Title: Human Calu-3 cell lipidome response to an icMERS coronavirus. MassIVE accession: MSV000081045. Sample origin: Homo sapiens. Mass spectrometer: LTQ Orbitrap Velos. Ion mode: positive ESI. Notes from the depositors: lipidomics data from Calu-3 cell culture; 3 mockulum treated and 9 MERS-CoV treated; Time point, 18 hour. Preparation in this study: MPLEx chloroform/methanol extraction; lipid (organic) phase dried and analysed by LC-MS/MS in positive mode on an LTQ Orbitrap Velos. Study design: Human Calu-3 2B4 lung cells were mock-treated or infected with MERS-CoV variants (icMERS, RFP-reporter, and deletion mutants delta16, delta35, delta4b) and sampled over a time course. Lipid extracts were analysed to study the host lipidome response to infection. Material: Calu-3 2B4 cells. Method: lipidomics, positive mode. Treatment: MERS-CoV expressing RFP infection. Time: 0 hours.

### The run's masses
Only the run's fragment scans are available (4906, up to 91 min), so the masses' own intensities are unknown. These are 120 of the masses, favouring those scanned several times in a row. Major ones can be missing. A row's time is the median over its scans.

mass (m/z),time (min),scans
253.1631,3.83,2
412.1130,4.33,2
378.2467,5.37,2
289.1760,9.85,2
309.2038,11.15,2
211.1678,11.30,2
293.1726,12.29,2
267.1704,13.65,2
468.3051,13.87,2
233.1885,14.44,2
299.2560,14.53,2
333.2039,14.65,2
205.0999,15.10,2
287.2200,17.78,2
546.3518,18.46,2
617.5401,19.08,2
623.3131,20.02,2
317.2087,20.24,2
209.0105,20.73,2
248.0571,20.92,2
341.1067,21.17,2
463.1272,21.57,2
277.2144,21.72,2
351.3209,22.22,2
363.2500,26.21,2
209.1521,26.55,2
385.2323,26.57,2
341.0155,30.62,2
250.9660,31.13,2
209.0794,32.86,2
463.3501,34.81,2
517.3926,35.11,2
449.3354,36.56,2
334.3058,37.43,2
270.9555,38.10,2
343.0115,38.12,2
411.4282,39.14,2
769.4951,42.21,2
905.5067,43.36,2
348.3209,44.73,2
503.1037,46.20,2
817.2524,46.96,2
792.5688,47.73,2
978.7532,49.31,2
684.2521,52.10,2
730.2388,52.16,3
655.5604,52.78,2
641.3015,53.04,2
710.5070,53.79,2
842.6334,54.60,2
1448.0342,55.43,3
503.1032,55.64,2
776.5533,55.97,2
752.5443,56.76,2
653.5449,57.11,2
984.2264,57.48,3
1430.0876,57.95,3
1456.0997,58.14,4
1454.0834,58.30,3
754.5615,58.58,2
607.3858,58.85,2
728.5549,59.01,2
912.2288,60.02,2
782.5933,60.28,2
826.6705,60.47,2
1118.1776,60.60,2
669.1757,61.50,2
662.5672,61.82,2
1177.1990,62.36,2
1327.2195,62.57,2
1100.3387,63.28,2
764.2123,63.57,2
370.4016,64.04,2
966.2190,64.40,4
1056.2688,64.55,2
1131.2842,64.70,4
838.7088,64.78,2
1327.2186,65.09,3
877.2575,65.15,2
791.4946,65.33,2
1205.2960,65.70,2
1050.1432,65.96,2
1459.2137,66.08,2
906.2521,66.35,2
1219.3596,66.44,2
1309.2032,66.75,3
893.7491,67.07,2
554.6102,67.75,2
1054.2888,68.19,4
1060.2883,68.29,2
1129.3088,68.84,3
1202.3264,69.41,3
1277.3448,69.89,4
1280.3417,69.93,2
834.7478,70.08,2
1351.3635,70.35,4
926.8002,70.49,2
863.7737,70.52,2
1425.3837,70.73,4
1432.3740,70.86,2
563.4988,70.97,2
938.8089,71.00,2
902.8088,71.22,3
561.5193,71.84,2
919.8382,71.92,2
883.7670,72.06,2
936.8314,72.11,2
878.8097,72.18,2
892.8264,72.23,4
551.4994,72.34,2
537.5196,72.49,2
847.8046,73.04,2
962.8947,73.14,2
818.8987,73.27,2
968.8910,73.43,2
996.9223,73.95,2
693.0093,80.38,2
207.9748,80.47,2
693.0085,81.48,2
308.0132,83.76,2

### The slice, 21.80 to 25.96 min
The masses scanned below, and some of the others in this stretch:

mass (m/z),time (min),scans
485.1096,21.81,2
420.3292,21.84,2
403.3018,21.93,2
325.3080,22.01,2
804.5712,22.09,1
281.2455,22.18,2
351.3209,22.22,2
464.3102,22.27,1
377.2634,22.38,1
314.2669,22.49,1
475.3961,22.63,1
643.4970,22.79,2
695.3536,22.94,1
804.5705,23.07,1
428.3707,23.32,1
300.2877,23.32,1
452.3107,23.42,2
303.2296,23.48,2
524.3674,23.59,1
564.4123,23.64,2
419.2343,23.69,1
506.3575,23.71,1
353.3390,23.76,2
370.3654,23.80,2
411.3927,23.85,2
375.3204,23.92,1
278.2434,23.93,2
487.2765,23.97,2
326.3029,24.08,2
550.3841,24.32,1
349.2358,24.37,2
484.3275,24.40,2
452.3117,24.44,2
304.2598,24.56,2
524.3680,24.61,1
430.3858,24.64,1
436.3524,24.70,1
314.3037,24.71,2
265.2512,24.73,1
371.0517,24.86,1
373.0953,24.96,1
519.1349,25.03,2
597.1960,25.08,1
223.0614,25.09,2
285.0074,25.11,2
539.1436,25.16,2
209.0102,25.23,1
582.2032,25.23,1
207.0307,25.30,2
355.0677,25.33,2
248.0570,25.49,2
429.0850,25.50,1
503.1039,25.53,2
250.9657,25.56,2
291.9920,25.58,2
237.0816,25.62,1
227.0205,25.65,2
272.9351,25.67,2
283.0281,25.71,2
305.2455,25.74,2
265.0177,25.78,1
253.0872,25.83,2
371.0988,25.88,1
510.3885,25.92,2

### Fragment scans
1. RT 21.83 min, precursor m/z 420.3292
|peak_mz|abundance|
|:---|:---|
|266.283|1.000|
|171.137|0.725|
Tentative composition C22H46NO6+.
Peak assignments: 171.137 C10H19O2+; 266.283 C18H36N+

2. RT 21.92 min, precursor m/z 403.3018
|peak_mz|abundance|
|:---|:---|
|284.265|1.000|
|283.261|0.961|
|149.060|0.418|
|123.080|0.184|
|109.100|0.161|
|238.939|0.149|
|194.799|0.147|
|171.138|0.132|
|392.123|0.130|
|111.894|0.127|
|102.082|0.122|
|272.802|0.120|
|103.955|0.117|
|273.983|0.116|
Tentative composition C22H43O6+. This scan alone may not settle the call.

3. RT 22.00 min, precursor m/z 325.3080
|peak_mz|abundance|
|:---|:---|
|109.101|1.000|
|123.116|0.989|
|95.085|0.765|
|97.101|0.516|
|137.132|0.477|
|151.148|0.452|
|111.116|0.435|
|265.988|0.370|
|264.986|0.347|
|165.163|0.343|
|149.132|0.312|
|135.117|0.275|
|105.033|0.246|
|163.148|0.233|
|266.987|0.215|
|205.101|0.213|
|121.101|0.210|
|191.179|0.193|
Likely formula C21H40O2 ([M+H]+, ion C21H41O2+).
Peak assignments: 95.085 C7H11+; 97.101 C7H13+; 109.101 C8H13+; 111.116 C8H15+; 121.101 C9H13+; 123.116 C9H15+; 135.117 C10H15+; 137.132 C10H17+; 149.132 C11H17+; 151.148 C11H19+; 163.148 C12H19+; 165.163 C12H21+

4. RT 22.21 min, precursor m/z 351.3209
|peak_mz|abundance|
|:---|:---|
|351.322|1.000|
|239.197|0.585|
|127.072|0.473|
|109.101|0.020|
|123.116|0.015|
Likely formula C19H38N6 ([M+H]+, ion C19H39N6+).
Candidates for C19H38N6 [M+H]+, with the chance of each: CC(C)(C)CC(C)(C)Nc1nc(N)nc(NC(C)(C)CC(C)(C)C)n1 (in silico): 0.16; 2-N,4-N-bis(2-ethylhexyl)-1,3,5-triazine-2,4,6-triamine, CCCCC(CC)CNc1nc(N)nc(NCC(CC)CCCC)n1: 0.03; not listed: 0.81
Peak assignments: 239.197 C11H23N6+; 351.322 C19H39N6+ precursor

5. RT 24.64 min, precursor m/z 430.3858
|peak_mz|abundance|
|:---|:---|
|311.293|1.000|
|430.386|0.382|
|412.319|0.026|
The ion is C25H52NO4+.
Candidates for C25H52NO4 [M]+, with the chance of each: bis(2-hydroxyethyl)-methyl-(2-octadecanoyloxyethyl)azanium, CCCCCCCCCCCCCCCCCC(=O)OCC[N+](C)(CCO)CCO: 0.19; not listed: 0.81
Peak assignments: 311.293 C20H39O2+; 430.386 C25H52NO4+ precursor

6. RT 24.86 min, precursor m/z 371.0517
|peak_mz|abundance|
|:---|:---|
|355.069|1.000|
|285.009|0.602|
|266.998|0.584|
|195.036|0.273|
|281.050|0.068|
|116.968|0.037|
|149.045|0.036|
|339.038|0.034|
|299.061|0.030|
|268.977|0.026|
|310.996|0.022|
Reads as siloxane background ion.

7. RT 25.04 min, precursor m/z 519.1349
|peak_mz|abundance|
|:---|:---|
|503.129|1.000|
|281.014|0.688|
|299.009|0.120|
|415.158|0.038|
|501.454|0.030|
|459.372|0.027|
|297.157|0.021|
Reads as siloxane background ion. This scan alone may not settle the call.

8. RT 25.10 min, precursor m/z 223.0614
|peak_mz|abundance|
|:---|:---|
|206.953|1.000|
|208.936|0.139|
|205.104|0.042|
Reads as siloxane background ion. This scan alone may not settle the call.

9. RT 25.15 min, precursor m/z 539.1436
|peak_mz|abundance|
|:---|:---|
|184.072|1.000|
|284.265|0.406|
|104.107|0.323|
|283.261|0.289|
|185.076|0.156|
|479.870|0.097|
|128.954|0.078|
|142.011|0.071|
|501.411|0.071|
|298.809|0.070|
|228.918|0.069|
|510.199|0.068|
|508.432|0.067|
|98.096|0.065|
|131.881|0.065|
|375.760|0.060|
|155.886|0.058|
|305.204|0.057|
By mass alone: 104.107 C5H14NO+, 98.096 C6H12N+. Commonly read as 104.107 (choline), though other structures fit.

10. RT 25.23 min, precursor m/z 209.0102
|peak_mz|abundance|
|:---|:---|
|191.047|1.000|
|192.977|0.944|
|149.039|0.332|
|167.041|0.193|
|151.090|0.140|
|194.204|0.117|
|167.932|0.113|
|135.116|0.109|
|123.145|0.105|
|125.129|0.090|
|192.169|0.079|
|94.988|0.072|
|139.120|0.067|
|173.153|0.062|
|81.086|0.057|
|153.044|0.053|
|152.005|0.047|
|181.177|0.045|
No annotation.

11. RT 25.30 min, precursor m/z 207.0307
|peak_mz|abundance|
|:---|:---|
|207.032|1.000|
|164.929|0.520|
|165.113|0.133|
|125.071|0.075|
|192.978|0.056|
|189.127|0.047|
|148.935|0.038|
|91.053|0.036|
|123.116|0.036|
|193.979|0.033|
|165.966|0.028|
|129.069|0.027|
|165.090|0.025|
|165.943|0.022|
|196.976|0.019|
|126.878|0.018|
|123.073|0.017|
By mass alone: 91.053 C7H7+.

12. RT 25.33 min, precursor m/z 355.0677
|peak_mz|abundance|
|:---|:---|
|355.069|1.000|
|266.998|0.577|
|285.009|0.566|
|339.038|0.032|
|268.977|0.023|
Reads as siloxane background ion.

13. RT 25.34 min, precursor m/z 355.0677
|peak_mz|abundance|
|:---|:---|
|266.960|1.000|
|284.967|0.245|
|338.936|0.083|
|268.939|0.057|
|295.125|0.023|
Reads as siloxane background ion. This scan alone may not settle the call.

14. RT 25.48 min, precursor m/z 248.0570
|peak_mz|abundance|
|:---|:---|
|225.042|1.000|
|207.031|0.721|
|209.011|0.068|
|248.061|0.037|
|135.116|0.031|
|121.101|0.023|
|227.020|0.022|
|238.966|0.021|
Reads as siloxane background ion.

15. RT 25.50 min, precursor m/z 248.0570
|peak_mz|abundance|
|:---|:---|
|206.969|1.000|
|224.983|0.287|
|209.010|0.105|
Reads as siloxane background ion. This scan alone may not settle the call.

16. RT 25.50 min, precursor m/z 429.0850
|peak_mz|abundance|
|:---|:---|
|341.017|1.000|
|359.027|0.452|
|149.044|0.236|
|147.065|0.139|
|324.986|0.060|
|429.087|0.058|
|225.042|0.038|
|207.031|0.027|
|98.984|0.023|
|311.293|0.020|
Reads as siloxane background ion.

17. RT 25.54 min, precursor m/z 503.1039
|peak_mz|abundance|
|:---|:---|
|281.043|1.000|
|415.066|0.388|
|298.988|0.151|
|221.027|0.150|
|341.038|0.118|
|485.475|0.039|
Reads as siloxane background ion.

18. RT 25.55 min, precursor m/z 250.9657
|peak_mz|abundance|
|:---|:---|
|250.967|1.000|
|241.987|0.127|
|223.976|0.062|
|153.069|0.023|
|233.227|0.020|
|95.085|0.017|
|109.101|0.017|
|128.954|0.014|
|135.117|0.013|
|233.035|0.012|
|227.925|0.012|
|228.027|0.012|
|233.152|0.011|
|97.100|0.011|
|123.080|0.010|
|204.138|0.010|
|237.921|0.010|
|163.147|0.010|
No confident match or formula.

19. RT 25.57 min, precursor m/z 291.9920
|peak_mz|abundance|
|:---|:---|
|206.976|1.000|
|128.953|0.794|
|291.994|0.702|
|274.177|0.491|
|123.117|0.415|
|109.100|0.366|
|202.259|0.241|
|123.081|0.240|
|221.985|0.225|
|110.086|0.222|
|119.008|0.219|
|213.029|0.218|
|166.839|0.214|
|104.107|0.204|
Not annotated.

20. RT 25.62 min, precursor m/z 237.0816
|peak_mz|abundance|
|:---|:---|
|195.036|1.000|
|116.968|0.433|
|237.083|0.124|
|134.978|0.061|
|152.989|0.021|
Reads as inorganic or metal-containing ion.

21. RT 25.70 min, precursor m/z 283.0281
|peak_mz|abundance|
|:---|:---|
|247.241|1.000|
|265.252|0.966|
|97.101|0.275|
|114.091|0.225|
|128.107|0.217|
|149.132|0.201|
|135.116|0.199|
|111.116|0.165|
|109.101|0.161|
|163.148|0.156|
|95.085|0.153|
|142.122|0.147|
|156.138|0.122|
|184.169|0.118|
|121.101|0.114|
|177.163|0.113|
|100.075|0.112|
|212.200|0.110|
Unknown.

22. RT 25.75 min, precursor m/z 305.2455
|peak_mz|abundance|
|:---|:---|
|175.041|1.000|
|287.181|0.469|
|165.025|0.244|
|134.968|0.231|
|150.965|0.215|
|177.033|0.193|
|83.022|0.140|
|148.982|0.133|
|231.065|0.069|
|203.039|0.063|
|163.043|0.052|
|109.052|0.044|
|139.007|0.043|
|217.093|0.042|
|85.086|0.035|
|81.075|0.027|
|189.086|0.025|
The ion is C20H33O2+. This scan alone may not settle the call. Some main peaks are unassigned, so the spectrum may be mixed.

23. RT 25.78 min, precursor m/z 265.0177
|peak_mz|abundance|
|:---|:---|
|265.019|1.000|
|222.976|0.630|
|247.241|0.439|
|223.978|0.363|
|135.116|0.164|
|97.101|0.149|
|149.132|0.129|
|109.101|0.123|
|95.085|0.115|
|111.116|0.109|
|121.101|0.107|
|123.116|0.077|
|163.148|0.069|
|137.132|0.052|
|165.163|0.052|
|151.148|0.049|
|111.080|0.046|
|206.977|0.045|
Unassigned.

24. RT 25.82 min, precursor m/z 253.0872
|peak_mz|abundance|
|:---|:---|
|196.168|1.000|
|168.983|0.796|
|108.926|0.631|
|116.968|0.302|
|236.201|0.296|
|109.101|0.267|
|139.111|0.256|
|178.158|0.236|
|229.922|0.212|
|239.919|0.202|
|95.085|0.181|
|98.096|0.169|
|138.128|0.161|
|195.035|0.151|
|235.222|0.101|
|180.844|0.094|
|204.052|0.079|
By mass alone: 139.111 C9H15O+, 109.101 C8H13+, 95.085 C7H11+.

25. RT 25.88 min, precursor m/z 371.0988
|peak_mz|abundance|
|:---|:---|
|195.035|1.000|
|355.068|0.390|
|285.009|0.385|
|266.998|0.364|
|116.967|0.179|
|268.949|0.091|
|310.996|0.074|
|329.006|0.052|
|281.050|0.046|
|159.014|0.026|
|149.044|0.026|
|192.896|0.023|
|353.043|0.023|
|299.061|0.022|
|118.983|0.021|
Reads as siloxane background ion.

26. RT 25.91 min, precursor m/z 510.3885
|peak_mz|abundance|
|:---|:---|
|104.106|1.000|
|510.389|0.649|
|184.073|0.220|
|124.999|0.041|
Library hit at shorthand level: LPC O-18:0 | C26H56NO6P | [M+H]+. Compound class: ether lysophosphatidylcholine.
Peak assignments: 104.106 C5H14NO+; 124.999 C2H6O4P+; 184.073 C5H15NO4P+; 510.389 C26H57NO6P+ precursor

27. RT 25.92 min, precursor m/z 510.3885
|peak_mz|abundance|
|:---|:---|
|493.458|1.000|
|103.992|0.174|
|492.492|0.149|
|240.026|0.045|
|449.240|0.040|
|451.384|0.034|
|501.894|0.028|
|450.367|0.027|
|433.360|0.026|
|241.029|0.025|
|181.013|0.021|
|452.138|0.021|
Tentative composition C26H57NO6P+. This scan alone may not settle the call. Some main peaks are unassigned, so the spectrum may be mixed.

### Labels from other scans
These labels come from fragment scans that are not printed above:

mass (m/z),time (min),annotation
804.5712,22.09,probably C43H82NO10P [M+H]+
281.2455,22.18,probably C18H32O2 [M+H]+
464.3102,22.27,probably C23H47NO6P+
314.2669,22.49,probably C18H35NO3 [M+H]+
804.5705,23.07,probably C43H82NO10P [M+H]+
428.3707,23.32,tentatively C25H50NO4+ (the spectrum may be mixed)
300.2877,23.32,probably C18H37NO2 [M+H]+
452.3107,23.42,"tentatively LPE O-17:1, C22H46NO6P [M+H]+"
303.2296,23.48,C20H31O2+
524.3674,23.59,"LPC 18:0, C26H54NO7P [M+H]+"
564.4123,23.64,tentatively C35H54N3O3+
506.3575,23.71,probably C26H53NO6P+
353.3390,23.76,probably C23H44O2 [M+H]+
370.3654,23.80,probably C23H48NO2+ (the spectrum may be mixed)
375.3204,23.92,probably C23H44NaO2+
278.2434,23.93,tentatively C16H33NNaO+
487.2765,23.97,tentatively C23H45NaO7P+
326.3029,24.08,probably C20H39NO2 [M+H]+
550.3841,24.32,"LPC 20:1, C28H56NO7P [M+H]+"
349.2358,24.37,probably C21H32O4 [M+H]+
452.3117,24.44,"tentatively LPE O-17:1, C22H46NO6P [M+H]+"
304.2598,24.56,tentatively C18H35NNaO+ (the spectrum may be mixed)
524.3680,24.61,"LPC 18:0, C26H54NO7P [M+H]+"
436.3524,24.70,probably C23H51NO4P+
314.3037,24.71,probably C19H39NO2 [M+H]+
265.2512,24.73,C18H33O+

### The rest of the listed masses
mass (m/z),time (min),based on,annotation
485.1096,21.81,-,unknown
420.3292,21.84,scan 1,tentatively C22H46NO6+
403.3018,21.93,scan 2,tentatively C22H43O6+
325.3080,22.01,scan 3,probably C21H40O2 [M+H]+
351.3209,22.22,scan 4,probably C19H38N6 [M+H]+
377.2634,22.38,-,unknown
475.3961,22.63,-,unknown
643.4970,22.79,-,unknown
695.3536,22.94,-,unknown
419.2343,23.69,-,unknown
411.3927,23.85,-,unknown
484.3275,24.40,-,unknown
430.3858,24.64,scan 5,C25H52NO4+
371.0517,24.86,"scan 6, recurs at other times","probably a siloxane background ion (perhaps background, or a peak's tail)"
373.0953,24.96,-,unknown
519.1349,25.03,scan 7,probably a siloxane background ion
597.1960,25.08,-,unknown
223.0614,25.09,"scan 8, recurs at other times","probably a siloxane background ion (perhaps background, or a peak's tail)"
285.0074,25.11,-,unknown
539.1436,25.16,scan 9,unknown
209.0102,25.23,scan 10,unknown
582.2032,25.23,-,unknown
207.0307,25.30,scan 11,unknown
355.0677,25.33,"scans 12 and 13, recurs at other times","probably a siloxane background ion (perhaps background, or a peak's tail)"
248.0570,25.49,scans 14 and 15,probably a siloxane background ion
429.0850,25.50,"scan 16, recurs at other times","probably a siloxane background ion (perhaps background, or a peak's tail)"
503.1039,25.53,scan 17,probably a siloxane background ion
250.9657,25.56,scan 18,unknown
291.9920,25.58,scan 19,unknown
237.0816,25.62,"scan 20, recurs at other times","probably an inorganic or metal-containing ion (perhaps background, or a peak's tail)"
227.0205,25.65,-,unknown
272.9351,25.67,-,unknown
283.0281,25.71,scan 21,unknown
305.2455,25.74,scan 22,probably C20H33O2+ (the spectrum may be mixed)
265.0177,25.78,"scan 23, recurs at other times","unknown (perhaps background, or a peak's tail)"
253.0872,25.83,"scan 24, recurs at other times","unknown (perhaps background, or a peak's tail)"
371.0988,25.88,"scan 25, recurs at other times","probably a siloxane background ion (perhaps background, or a peak's tail)"
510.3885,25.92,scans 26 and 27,"putatively LPC O-18:0, C26H56NO6P [M+H]+"